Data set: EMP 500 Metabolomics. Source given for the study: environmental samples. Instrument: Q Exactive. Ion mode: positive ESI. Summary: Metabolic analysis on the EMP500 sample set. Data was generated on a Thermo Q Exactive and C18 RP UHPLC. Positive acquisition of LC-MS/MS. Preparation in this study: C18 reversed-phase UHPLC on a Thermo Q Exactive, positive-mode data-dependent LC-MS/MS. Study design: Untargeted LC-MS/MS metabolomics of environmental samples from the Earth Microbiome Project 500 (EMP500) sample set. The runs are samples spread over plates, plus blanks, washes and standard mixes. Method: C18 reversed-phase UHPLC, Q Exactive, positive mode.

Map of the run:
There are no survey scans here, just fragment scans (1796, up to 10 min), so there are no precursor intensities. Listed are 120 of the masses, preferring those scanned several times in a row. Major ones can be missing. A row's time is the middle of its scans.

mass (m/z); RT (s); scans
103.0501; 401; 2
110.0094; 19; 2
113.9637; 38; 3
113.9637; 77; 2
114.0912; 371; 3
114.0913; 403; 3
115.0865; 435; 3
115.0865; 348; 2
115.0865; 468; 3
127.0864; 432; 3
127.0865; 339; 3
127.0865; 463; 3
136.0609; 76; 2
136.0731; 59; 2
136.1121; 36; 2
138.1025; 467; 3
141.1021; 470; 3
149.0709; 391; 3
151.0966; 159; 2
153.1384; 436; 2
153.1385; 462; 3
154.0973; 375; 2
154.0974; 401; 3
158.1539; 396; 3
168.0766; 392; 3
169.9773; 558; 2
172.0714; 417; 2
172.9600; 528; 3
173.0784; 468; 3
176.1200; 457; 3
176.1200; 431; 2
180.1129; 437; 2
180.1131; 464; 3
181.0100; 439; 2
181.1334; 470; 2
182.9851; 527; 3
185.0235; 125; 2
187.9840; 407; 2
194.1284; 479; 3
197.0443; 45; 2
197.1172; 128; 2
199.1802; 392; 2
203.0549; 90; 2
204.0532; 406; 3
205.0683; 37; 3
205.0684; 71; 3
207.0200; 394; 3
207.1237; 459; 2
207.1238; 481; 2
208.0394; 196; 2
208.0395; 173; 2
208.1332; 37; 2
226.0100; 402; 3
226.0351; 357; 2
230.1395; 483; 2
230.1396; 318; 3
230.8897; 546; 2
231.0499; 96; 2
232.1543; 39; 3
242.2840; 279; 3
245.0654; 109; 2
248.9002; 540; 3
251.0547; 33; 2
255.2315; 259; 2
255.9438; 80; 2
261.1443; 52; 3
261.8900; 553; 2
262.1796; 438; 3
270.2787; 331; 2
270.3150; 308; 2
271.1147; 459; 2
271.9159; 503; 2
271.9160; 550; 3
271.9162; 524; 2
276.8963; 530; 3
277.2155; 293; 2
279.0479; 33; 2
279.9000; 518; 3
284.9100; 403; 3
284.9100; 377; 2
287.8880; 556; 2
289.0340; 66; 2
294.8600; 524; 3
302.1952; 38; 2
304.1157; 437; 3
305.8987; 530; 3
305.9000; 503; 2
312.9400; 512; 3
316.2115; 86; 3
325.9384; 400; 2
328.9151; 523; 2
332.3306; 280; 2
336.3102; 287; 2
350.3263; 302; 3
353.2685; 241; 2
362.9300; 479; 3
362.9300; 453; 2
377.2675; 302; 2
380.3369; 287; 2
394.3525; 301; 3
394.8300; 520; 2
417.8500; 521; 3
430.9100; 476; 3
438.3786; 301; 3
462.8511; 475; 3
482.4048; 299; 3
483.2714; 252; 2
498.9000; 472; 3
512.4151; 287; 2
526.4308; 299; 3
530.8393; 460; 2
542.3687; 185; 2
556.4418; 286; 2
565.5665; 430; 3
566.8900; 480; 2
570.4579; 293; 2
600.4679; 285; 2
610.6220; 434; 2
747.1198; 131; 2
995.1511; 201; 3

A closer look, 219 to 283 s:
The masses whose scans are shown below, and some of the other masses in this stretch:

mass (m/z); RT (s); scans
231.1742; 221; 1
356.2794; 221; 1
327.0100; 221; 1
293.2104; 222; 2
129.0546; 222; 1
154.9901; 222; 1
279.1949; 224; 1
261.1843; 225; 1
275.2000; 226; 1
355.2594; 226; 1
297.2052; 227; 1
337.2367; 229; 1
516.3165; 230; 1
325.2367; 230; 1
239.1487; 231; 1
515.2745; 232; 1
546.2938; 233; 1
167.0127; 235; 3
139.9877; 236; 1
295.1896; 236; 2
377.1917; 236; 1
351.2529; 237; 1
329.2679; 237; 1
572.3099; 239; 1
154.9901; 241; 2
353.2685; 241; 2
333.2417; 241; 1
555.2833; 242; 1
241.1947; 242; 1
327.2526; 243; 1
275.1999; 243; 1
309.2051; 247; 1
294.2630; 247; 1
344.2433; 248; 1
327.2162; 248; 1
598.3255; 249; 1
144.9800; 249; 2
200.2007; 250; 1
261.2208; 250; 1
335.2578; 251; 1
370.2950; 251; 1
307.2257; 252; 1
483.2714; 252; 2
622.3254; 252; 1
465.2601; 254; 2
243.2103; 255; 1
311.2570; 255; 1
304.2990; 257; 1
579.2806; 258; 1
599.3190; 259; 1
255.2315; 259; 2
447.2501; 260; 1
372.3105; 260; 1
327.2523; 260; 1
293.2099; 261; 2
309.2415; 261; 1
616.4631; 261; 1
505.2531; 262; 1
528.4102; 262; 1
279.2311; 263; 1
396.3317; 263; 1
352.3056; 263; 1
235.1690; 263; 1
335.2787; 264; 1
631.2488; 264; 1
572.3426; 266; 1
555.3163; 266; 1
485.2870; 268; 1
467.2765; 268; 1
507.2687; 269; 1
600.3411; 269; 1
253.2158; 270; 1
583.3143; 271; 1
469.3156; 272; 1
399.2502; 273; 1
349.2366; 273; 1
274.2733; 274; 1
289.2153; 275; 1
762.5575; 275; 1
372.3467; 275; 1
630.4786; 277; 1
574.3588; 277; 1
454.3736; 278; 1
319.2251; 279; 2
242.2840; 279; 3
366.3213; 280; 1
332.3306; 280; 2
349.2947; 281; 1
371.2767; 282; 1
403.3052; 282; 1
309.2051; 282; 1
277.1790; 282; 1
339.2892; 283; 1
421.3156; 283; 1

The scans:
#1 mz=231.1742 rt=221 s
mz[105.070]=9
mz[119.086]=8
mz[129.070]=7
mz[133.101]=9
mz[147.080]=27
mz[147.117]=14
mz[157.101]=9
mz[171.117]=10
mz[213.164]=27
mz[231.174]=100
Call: Ion formula C16H23O+; adduct and structure open. Confidence 1.00.
Assigned peaks:
  231.174 = precursor
  213.164 = C16H21+ (loss of H2O)
  171.117 = C13H15+ (loss of C3H8O)
  157.101 = C12H13+ (loss of C4H10O)
  147.117 = C11H15+ (loss of C5H8O)
  147.080 = C10H11O+ (loss of C6H12)
  133.101 = C10H13+ (loss of C6H10O)
  129.070 = C10H9+ (loss of C6H14O)
  119.086 = C9H11+ (loss of C7H12O)
  105.070 = C8H9+ (loss of C8H14O)

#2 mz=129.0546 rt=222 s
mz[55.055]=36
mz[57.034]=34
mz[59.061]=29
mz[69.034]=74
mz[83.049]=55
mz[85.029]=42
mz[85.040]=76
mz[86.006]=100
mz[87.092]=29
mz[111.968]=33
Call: Losses from the precursor: CH2O2 to 83.049, C2H4O2 to 69.034, C2H2O3 to 55.055. Fragments with one fitting formula: 85.040 C3H5N2O+, 85.029 C4H5O2+, 83.049 C5H7O+, 69.034 C4H5O+, 59.061 C2H7N2+, 57.034 C3H5O+, 55.055 C4H7+. Formula: undetermined. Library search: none.

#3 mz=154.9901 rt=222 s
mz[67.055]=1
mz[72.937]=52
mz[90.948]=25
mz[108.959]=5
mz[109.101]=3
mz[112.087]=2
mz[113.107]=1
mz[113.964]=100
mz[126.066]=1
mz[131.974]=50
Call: Reads as inorganic or metal-containing ion. Confidence 0.80.

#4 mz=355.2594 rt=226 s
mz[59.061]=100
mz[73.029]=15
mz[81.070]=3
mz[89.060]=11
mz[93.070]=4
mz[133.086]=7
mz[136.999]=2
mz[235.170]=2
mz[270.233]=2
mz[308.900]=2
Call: Ranked ion formulas (unconfirmed): C19H35N2O4+ 0.75. The first would be C19H34N2O4 as [M+H]+. Assuming C19H35N2O4+: assigned ions: 73.029 C3H5O2+, 59.061 C2H7N2+. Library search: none.

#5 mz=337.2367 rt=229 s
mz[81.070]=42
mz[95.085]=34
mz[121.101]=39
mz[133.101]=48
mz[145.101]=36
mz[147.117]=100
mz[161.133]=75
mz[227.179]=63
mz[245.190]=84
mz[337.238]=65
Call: Level 3: related to MG 18:3, with -CH4 (-16.0313 Da). (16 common, 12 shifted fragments) So [M+H]+ of C20H32O4. The link is tentative.
Assigned peaks:
  337.238 = precursor
  245.190 = C17H25O+ (loss of C3H8O3)
  227.179 = C17H23+
  161.133 = C12H17+ (loss of C8H16O4)
  147.117 = C11H15+ (loss of C9H18O4)
  145.101 = C11H13+ (loss of C9H20O4)
  133.101 = C10H13+
  121.101 = C9H13+
  95.085 = C7H11+
  81.070 = C6H9+

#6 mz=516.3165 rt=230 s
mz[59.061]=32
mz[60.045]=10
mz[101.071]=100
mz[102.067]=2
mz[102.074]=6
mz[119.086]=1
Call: Fragments with one fitting formula: 101.071 C4H9N2O+, 60.045 C2H6NO+, 59.061 C2H7N2+. Ranked ion formulas (unconfirmed): C27H42N5O5+ 0.10. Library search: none.

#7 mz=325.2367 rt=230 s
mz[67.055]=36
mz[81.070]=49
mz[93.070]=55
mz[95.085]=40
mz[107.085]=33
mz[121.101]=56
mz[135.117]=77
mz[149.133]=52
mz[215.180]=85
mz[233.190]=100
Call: Likely the lipid MG 16:3 (C19H32O4, [M+H]+). Confidence 0.88.
Assigned peaks:
  233.190 = C16H25O+ (loss of C3H8O3)
  215.180 = C16H23+
  149.133 = C11H17+ (loss of C8H16O4)
  135.117 = C10H15+ (loss of C9H18O4)
  121.101 = C9H13+
  107.085 = C8H11+
  95.085 = C7H11+
  93.070 = C7H9+
  81.070 = C6H9+
  67.055 = C5H7+

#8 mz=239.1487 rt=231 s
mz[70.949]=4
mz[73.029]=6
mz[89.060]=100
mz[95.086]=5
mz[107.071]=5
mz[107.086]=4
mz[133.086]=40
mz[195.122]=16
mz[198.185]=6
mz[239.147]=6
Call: [M+H]+ of C10H22O6, probably pentaethylene glycol, OCCOCCOCCOCCOCCO. Confidence 0.86. Class: Organooxygen compounds.
Candidates for C10H22O6 [M+H]+, with the chance of each:
  pentaethylene glycol, OCCOCCOCCOCCOCCO 86%
  something else 14%
Assigned peaks:
  239.147 = precursor
  195.122 = C8H19O5+ (loss of C2H4O)
  133.086 = C6H13O3+ (piece *CCOCCOCCO)
  107.086 = C8H11+
  107.071 = C4H11O3+ (piece *OCCOCCO)
  95.086 = C7H11+
  89.060 = C4H9O2+ (piece *CCOCCO)
  73.029 = C3H5O2+

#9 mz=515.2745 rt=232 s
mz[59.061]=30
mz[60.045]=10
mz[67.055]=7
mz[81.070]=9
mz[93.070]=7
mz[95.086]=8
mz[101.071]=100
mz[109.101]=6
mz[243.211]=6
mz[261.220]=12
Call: Fragments with one fitting formula: 109.101 C8H13+, 101.071 C4H9N2O+, 95.086 C7H11+, 93.070 C7H9+, 81.070 C6H9+, 67.055 C5H7+, 60.045 C2H6NO+, 59.061 C2H7N2+. Ranked ion formulas (unconfirmed): C28H39N2O7+ 0.34. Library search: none.

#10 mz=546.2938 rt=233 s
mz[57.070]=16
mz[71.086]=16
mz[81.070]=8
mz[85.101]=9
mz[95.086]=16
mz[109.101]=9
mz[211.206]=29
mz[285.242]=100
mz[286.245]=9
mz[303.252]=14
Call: A weak lead: SQMG 14:0, C23H44O11S, [M+NH4]+. Confidence 0.65.
Assigned peaks:
  303.252 = C17H35O4+
  285.242 = C17H33O3+
  211.206 = C14H27O+
  109.101 = C8H13+
  95.086 = C7H11+
  85.101 = C6H13+
  81.070 = C6H9+
  71.086 = C5H11+
  57.070 = C4H9+

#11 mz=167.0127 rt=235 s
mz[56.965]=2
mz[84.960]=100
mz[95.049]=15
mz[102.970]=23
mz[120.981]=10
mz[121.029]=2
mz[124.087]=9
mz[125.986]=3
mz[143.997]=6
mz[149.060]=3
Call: Reads as inorganic or metal-containing ion. Confidence 0.80.

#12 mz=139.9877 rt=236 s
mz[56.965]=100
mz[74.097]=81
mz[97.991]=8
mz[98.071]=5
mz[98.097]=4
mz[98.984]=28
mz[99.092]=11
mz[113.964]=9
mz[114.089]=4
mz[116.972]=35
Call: Reads as inorganic or metal-containing ion. This scan alone may not settle the call. Confidence 0.78.

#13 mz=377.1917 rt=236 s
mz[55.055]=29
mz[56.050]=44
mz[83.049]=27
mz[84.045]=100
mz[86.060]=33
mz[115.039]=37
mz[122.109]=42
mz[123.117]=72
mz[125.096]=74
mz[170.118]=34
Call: Best ion formula, uncertain: C19H30NaO6+. This scan alone may not settle the call. Confidence 0.78.
Assigned peaks:
  125.096 = C8H13O+
  123.117 = C9H15+
  115.039 = C5H7O3+
  83.049 = C5H7O+
  55.055 = C4H7+

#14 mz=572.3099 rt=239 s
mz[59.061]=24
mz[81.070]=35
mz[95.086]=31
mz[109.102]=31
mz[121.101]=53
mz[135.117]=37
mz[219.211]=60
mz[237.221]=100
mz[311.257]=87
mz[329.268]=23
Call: Likely the lipid SQMG 16:1 (C25H46O11S, [M+NH4]+). Confidence 0.77.
Assigned peaks:
  329.268 = C19H37O4+
  311.257 = C19H35O3+
  237.221 = C16H29O+
  219.211 = C16H27+
  135.117 = C10H15+
  121.101 = C9H13+
  109.102 = C8H13+
  95.086 = C7H11+
  81.070 = C6H9+

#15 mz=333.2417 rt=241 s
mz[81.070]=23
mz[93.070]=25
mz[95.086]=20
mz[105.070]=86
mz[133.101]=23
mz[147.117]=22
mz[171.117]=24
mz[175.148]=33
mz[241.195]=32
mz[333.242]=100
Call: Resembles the [M+H]+ spectrum of Androsterone (CC12CCC3C(CCC4CC(O)CCC43C)C1CCC2=O, m/z 291.2319); the precursor differs by +C2H2O. (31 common, 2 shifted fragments) So [M+H]+ of C21H32O3. The scaffold is a hypothesis.
Assigned peaks:
  333.242 = precursor
  175.148 = C13H19+ (loss of C8H14O3)
  171.117 = C13H15+ (loss of C8H18O3)
  147.117 = C11H15+ (loss of C10H18O3)
  133.101 = C10H13+
  105.070 = C8H9+
  95.086 = C7H11+
  93.070 = C7H9+
  81.070 = C6H9+

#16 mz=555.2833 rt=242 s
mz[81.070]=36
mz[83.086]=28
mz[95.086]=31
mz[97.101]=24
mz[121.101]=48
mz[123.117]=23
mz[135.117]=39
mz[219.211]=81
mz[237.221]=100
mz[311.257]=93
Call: Elutes with scan 14, and the two masses fit one molecule, C25H46O11S, as [M+NH4]+ there and [M+H]+ here. So this ion is probably C25H47O11S+.
Assigned peaks:
  311.257 = C19H35O3+
  237.221 = C16H29O+
  219.211 = C16H27+
  135.117 = C10H15+
  123.117 = C9H15+
  121.101 = C9H13+
  97.101 = C7H13+
  95.086 = C7H11+
  83.086 = C6H11+
  81.070 = C6H9+

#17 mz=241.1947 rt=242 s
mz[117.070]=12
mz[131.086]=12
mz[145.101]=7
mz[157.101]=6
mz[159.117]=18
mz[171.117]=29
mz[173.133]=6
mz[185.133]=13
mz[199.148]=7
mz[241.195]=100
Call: Ion formula C18H25+; adduct and structure open. Confidence 1.00.
Assigned peaks:
  241.195 = precursor
  199.148 = C15H19+ (loss of C3H6)
  185.133 = C14H17+ (loss of C4H8)
  173.133 = C13H17+ (loss of C5H8)
  171.117 = C13H15+ (loss of C5H10)
  159.117 = C12H15+ (loss of C6H10)
  157.101 = C12H13+ (loss of C6H12)
  145.101 = C11H13+ (loss of C7H12)
  131.086 = C10H11+ (loss of C8H14)
  117.070 = C9H9+ (loss of C9H16)

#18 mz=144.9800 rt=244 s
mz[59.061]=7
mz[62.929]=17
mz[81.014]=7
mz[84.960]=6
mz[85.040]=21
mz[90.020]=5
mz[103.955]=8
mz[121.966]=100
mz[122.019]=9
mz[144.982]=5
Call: Formula: undetermined. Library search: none.

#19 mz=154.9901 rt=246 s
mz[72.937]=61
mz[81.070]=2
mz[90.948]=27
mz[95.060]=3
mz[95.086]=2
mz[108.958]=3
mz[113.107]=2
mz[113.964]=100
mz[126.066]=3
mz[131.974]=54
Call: Reads as inorganic or metal-containing ion. Confidence 0.80.

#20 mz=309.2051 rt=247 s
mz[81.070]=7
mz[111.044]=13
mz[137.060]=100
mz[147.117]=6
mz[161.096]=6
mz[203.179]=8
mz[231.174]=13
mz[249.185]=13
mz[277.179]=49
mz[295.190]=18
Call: Ion C18H29O4+, likely [M+H]+ of C18H28O4; structure open. Confidence 0.80.
Assigned peaks:
  295.190 = C17H27O4+ (loss of CH2)
  277.179 = C17H25O3+ (loss of CH4O)
  249.185 = C16H25O2+ (loss of C2H4O2)
  231.174 = C16H23O+ (loss of C2H6O3)
  203.179 = C15H23+ (loss of C3H6O4)
  161.096 = C11H13O+ (loss of C7H16O3)
  147.117 = C11H15+ (loss of C7H14O4)
  137.060 = C8H9O2+ (loss of C10H20O2)
  111.044 = C6H7O2+ (loss of C12H22O2)
  81.070 = C6H9+

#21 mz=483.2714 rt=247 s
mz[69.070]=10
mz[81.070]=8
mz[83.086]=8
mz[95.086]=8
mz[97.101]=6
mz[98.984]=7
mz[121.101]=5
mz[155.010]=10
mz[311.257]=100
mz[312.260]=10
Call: Ion C22H44O9P+, likely [M+H]+ of C22H43O9P; structure open. Confidence 0.97. Class: Glycerophospholipids.
Assigned peaks:
  311.257 = C19H35O3+ (loss of C3H9O6P)
  155.010 = C3H8O5P+
  121.101 = C9H13+
  98.984 = H4O4P+
  97.101 = C7H13+
  95.086 = C7H11+
  83.086 = C6H11+
  81.070 = C6H9+
  69.070 = C5H9+

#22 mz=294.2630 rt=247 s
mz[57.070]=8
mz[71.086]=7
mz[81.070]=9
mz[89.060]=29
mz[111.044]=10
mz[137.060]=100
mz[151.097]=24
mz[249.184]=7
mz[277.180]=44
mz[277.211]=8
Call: Ion formula C15H36NO4+; adduct and structure open. This scan alone may not settle the call.

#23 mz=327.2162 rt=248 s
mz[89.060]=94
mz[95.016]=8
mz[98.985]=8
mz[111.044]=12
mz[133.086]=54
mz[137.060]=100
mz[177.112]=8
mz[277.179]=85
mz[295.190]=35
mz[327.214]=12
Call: Ion C18H31O5+, likely [M+H]+ of C18H30O5; structure open. Confidence 0.88.
Assigned peaks:
  327.214 = precursor
  295.190 = C17H27O4+ (loss of CH4O)
  277.179 = C17H25O3+
  137.060 = C8H9O2+ (loss of C10H22O3)
  111.044 = C6H7O2+

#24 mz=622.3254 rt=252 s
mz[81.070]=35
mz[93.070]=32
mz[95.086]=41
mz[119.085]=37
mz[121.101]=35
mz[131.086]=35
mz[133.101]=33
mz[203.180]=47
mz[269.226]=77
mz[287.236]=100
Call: Fragments with one fitting formula: 133.101 C10H13+, 131.086 C10H11+, 121.101 C9H13+, 119.085 C9H11+, 95.086 C7H11+, 93.070 C7H9+, 81.070 C6H9+. Ranked ion formulas (unconfirmed): C25H52NO16+ 0.16. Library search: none.

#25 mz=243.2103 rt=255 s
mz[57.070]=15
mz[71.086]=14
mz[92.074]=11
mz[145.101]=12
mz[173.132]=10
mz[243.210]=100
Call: Ion formula C18H27+; adduct and structure open. Confidence 0.92.
Assigned peaks:
  243.210 = precursor
  173.132 = C13H17+ (loss of C5H10)
  145.101 = C11H13+ (loss of C7H14)
  71.086 = C5H11+ (loss of C13H16)
  57.070 = C4H9+ (loss of C14H18)

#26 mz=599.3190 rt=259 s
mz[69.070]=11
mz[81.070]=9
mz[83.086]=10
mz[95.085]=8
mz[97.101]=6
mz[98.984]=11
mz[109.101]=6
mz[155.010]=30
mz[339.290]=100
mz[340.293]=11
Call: Ion C27H52O12P+, likely [M+H]+ of C27H51O12P; structure open. Confidence 0.95. Class: Glycerophospholipids.
Assigned peaks:
  339.290 = C21H39O3+
  155.010 = C3H8O5P+
  109.101 = C8H13+
  98.984 = H4O4P+
  97.101 = C7H13+
  95.085 = C7H11+
  83.086 = C6H11+
  81.070 = C6H9+
  69.070 = C5H9+

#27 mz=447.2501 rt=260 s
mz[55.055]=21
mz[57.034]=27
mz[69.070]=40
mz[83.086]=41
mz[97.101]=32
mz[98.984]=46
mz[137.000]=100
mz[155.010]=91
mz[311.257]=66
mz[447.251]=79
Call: Fragments with one fitting formula: 97.101 C7H13+, 83.086 C6H11+, 69.070 C5H9+, 57.034 C3H5O+, 55.055 C4H7+. Ranked ion formulas (unconfirmed): C22H40O7P+ 0.37. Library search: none.

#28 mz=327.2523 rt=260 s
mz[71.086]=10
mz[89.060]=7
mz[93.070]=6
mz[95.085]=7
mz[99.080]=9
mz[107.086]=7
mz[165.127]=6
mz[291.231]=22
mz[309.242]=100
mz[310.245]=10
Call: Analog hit: FA 18:2;O | [M+H]+ | delta +30.0106 | +CH2O. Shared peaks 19, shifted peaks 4. Formula C19H34O4, [M+H]+. The scaffold is a hypothesis.
Assigned peaks:
  309.242 = C19H33O3+ (loss of H2O)
  291.231 = C19H31O2+ (loss of 2 H2O)
  165.127 = C11H17O+ (loss of C8H18O3)
  107.086 = C8H11+
  99.080 = C6H11O+
  95.085 = C7H11+
  93.070 = C7H9+

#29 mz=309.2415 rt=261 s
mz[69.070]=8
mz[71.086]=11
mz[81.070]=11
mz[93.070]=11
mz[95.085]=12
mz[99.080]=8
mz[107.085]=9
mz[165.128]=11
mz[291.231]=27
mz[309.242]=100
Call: Comes out with scan 28, and together they fit one molecule, C19H34O4, as [M+H]+ there and [M+H-H2O]+ here. That would make the ion C19H33O3+.
Assigned peaks:
  309.242 = precursor
  291.231 = C19H31O2+ (loss of H2O)
  165.128 = C11H17O+ (loss of C8H16O2)
  107.085 = C8H11+
  99.080 = C6H11O+
  95.085 = C7H11+
  93.070 = C7H9+
  81.070 = C6H9+
  71.086 = C5H11+
  69.070 = C5H9+

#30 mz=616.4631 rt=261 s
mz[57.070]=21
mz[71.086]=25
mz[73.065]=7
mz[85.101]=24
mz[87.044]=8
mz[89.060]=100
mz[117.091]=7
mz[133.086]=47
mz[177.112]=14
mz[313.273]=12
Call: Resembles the [M+NH4]+ spectrum of Polidocanol (CCCCCCCCCCCCOCCOCCOCCOCCOCCOCCOCCOCCOCCO, m/z 600.4681); the precursor differs by +O. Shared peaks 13, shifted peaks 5. That gives C30H62O11 ([M+NH4]+). Reads as an extra oxygen (hydroxylated or oxidized form). The link is tentative.
Assigned peaks:
  177.112 = C8H17O4+
  133.086 = C6H13O3+
  117.091 = C6H13O2+
  89.060 = C4H9O2+
  87.044 = C4H7O2+
  85.101 = C6H13+
  73.065 = C4H9O+
  71.086 = C5H11+
  57.070 = C4H9+

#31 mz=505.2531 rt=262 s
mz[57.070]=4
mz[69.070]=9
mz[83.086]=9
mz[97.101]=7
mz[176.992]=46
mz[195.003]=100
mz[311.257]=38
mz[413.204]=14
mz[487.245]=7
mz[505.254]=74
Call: Lipid LPG 16:1 (C22H43O9P, [M+Na]+); chains and positions are not fixed. Confidence 0.98.
Assigned peaks:
  505.254 = precursor
  487.245 = C22H41NaO8P+ (loss of H2O)
  195.003 = C3H9NaO6P+
  176.992 = C3H7NaO5P+
  97.101 = C7H13+
  83.086 = C6H11+
  69.070 = C5H9+

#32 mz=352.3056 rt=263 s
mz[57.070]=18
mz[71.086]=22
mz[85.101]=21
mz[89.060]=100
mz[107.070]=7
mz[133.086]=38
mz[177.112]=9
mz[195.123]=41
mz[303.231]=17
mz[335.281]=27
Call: Ion C18H42NO5+, likely [M+NH4]+ of C18H38O5; structure open. Confidence 0.96. Class: Organooxygen compounds.
Candidates for C18H38O5 [M+NH4]+, with the chance of each:
  2-[2-[2-(2-decoxyethoxy)ethoxy]ethoxy]ethanol, CCCCCCCCCCOCCOCCOCCOCCO 37%
  2-[2-[2-[2-(8-methylnonoxy)ethoxy]ethoxy]ethoxy]ethanol, CC(C)CCCCCCCOCCOCCOCCOCCO 5%
  something else 58%
Assigned peaks:
  335.281 = C18H39O5+ (loss of NH3)
  195.123 = C8H19O5+ (loss of C10H23N)
  107.070 = C4H11O3+
  85.101 = C6H13+
  71.086 = C5H11+
  57.070 = C4H9+

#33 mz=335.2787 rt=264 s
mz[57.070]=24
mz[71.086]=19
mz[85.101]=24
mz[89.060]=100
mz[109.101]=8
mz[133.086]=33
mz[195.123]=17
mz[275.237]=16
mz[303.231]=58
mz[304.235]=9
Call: Comes out with scan 32, and together they fit one molecule, C18H38O5, as [M+NH4]+ there and [M+H]+ here. The ion is then C18H39O5+.
Candidates for C18H38O5 [M+H]+, with the chance of each:
  2-[2-[2-(2-decoxyethoxy)ethoxy]ethoxy]ethanol, CCCCCCCCCCOCCOCCOCCOCCO 18%
  something else 82%
Assigned peaks:
  195.123 = C8H19O5+ (loss of C10H20)
  109.101 = C8H13+
  85.101 = C6H13+
  71.086 = C5H11+
  57.070 = C4H9+

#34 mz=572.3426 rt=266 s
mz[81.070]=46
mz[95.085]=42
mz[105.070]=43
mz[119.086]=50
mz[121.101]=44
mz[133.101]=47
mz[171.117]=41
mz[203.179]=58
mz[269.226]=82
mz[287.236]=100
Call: Ion C29H50NO10+, likely [M+NH4]+ of C29H46O10; structure open. Confidence 0.98.
Assigned peaks:
  287.236 = C20H31O+
  269.226 = C20H29+
  203.179 = C15H23+
  171.117 = C13H15+
  133.101 = C10H13+
  121.101 = C9H13+
  119.086 = C9H11+
  105.070 = C8H9+
  95.085 = C7H11+
  81.070 = C6H9+

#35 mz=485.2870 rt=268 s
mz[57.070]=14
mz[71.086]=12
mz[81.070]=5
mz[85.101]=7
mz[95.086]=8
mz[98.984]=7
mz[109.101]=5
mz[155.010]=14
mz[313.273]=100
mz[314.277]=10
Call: [M+H]+ of C22H45O9P. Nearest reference: LPG 16:0; the fit is partial. Class: lysophosphatidylglycerol.
Assigned peaks:
  313.273 = C19H37O3+ (loss of C3H9O6P)
  155.010 = C3H8O5P+
  109.101 = C8H13+

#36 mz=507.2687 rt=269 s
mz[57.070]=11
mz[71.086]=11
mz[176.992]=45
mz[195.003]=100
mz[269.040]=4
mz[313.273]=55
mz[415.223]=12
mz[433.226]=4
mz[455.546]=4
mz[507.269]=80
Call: Comes out with scan 35, and together they fit one molecule, C22H45O9P, as [M+H]+ there and [M+Na]+ here. Lipid LPG 16:0 (C22H45O9P, [M+Na]+); chains and positions are not fixed. Confidence 0.90.
Assigned peaks:
  507.269 = precursor
  313.273 = C19H37O3+ (loss of C3H8NaO6P)
  195.003 = C3H9NaO6P+
  176.992 = C3H7NaO5P+
  71.086 = C5H11+
  57.070 = C4H9+

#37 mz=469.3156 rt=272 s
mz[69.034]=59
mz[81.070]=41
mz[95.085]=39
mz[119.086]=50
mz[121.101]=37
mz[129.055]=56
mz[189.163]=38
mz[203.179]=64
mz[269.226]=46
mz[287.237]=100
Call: A weak lead: FA 20:4 ester of mannitol, C26H44O7, [M+H]+. Confidence 0.62.
Assigned peaks:
  287.237 = C20H31O+ (loss of C6H14O6)
  203.179 = C15H23+
  189.163 = C14H21+
  129.055 = C6H9O3+
  121.101 = C9H13+
  119.086 = C9H11+
  95.085 = C7H11+
  81.070 = C6H9+
  69.034 = C4H5O+

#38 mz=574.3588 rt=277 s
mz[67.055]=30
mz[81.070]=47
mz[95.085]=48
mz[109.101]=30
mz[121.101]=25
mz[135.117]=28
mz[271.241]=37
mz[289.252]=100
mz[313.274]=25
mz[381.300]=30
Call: Ion C29H52NO10+, likely [M+NH4]+ of C29H48O10; structure open. Confidence 0.97.
Assigned peaks:
  381.300 = C23H41O4+ (loss of C6H11NO6)
  313.274 = C19H37O3+
  289.252 = C20H33O+
  271.241 = C20H31+
  135.117 = C10H15+
  121.101 = C9H13+
  109.101 = C8H13+
  95.085 = C7H11+
  81.070 = C6H9+
  67.055 = C5H7+

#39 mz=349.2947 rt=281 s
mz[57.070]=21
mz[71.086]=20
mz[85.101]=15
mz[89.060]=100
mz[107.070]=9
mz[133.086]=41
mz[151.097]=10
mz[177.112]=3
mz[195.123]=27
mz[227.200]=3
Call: Ion formula C19H41O5+; adduct and structure open. Confidence 1.00. Class: Organooxygen compounds.
Assigned peaks:
  195.123 = C8H19O5+ (loss of C11H22)
  151.097 = C6H15O4+ (loss of C13H26O)
  107.070 = C4H11O3+
  85.101 = C6H13+
  71.086 = C5H11+
  57.070 = C4H9+

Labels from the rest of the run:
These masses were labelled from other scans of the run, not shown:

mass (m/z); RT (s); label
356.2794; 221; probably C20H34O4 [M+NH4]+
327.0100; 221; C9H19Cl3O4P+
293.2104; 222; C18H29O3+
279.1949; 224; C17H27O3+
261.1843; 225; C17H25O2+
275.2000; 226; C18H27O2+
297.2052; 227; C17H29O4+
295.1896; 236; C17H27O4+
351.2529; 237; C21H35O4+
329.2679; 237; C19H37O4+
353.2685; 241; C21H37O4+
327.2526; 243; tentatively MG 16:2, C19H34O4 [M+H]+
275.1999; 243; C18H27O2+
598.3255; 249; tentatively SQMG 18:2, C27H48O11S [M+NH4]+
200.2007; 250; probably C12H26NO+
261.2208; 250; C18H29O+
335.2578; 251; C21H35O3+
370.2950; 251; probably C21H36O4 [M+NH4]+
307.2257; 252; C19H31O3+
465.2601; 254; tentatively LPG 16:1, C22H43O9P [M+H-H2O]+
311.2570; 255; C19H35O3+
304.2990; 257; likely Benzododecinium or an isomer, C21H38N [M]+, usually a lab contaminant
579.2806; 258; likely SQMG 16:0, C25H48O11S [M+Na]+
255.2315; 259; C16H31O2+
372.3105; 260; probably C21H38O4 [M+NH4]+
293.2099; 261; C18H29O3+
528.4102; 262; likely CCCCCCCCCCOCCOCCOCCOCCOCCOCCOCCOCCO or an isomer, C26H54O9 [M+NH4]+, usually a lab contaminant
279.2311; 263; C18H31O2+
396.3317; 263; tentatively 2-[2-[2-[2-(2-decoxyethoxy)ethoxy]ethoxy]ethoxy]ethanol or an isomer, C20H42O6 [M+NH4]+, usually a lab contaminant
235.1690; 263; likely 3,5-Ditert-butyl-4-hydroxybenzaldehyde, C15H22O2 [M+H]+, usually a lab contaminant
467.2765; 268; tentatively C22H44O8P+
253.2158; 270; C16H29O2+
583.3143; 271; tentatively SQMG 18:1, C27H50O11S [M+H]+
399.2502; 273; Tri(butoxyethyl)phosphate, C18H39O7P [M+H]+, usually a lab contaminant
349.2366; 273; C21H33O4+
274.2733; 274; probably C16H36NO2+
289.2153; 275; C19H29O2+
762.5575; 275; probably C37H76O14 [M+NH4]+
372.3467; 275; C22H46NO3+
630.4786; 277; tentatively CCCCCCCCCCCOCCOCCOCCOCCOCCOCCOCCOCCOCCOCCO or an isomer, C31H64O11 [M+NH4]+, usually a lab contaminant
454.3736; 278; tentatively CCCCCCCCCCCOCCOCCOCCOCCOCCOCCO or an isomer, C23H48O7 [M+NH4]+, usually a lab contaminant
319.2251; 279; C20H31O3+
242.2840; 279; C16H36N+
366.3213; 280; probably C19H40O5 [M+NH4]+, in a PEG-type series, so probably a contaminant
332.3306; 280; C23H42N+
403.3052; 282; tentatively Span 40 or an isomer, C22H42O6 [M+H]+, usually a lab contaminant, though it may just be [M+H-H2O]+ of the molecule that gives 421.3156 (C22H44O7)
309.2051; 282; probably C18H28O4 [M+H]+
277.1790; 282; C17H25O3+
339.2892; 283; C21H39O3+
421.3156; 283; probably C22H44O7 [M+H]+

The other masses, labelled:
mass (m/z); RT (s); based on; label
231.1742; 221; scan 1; C16H23O+
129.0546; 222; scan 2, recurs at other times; unlabelled (perhaps background, or a peak's tail)
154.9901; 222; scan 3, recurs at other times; probably an inorganic or metal-containing ion (perhaps background, or a peak's tail)
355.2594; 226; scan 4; unlabelled
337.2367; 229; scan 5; probably C20H32O4 [M+H]+
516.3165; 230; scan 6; unlabelled
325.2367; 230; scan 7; likely MG 16:3, C19H32O4 [M+H]+
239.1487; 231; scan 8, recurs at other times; likely pentaethylene glycol, C10H22O6 [M+H]+, usually a lab contaminant (perhaps background, or a peak's tail)
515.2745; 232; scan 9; unlabelled
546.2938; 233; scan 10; tentatively SQMG 14:0, C23H44O11S [M+NH4]+
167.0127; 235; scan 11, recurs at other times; probably an inorganic or metal-containing ion (perhaps background, or a peak's tail)
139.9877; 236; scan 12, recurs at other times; probably an inorganic or metal-containing ion (perhaps background, or a peak's tail)
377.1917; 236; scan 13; tentatively C19H30NaO6+
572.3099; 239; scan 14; likely SQMG 16:1, C25H46O11S [M+NH4]+
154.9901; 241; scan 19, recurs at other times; probably an inorganic or metal-containing ion (perhaps background, or a peak's tail)
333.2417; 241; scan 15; probably C21H32O3 [M+H]+
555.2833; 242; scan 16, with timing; probably [M+H]+ of the molecule that gives 572.3099 (likely SQMG 16:1)
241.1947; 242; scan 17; C18H25+
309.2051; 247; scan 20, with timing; probably [M+H-H2O]+ of the molecule that gives 327.2162 (C18H30O5)
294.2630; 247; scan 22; probably C15H36NO4+
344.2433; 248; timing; probably [M+NH4]+ of the molecule that gives 327.2162 (C18H30O5)
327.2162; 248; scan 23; probably C18H30O5 [M+H]+
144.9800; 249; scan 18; unlabelled
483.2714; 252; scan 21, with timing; probably [M+H]+ of the molecule that gives 465.2601 (tentatively LPG 16:1)
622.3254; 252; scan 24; unlabelled
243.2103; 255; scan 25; C18H27+
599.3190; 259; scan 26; probably C27H51O12P [M+H]+
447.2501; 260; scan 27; unlabelled
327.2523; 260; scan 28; probably C19H34O4 [M+H]+
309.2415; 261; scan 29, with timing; probably [M+H-H2O]+ of the molecule that gives 327.2523 (C19H34O4)
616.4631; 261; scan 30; probably C30H62O11 [M+NH4]+
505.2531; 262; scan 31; LPG 16:1, C22H43O9P [M+Na]+
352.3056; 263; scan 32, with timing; probably [M+NH4]+ of the molecule that gives 335.2787 (C18H38O5)
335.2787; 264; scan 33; probably C18H38O5 [M+H]+
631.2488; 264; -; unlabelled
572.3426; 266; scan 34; probably C29H46O10 [M+NH4]+
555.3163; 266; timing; probably [M+H]+ of the molecule that gives 572.3426 (C29H46O10)
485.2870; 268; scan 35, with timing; probably [M+H]+ of the molecule that gives 507.2687 (LPG 16:0)
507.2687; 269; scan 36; LPG 16:0, C22H45O9P [M+Na]+
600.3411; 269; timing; probably [M+NH4]+ of the molecule that gives 583.3143 (tentatively SQMG 18:1)
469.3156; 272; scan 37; tentatively FA 20:4 ester of mannitol, C26H44O7 [M+H]+
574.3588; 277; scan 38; probably C29H48O10 [M+NH4]+
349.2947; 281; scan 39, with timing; probably [M+H]+ of the molecule that gives 366.3213 (C19H40O5), in a PEG-type series, so probably a contaminant
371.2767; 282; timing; probably [M+Na]+ of the molecule that gives 366.3213 (C19H40O5), in a PEG-type series, so probably a contaminant

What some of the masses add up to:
- At 239 s, 2 masses probably come from one molecule, likely SQMG 16:1 (C25H46O11S): 572.3099 [M+NH4]+ and 555.2833 [M+H]+.
- At 248 s, 3 masses probably come from one molecule, C18H30O5: 327.2162 [M+H]+, 344.2433 [M+NH4]+ and 309.2051 [M+H-H2O]+.
- At 254 s, 2 masses probably come from one molecule, tentatively LPG 16:1 (C22H43O9P): 465.2601 [M+H-H2O]+ and 483.2714 [M+H]+.
- At 260 s, 2 masses probably come from one molecule, C19H34O4: 327.2523 [M+H]+ and 309.2415 [M+H-H2O]+.
- At 264 s, 2 masses probably come from one molecule, C18H38O5: 335.2787 [M+H]+ and 352.3056 [M+NH4]+.
- At 266 s, 2 masses probably come from one molecule, C29H46O10: 572.3426 [M+NH4]+ and 555.3163 [M+H]+.
- At 269 s, 2 masses probably come from one molecule, LPG 16:0 (C22H45O9P): 507.2687 [M+Na]+ and 485.2870 [M+H]+.
- At 271 s, 2 masses probably come from one molecule, tentatively SQMG 18:1 (C27H50O11S): 583.3143 [M+H]+ and 600.3411 [M+NH4]+.
- At 280 s, 3 masses probably come from one molecule, C19H40O5, in a PEG-type series, so probably a contaminant: 366.3213 [M+NH4]+, 349.2947 [M+H]+ and 371.2767 [M+Na]+.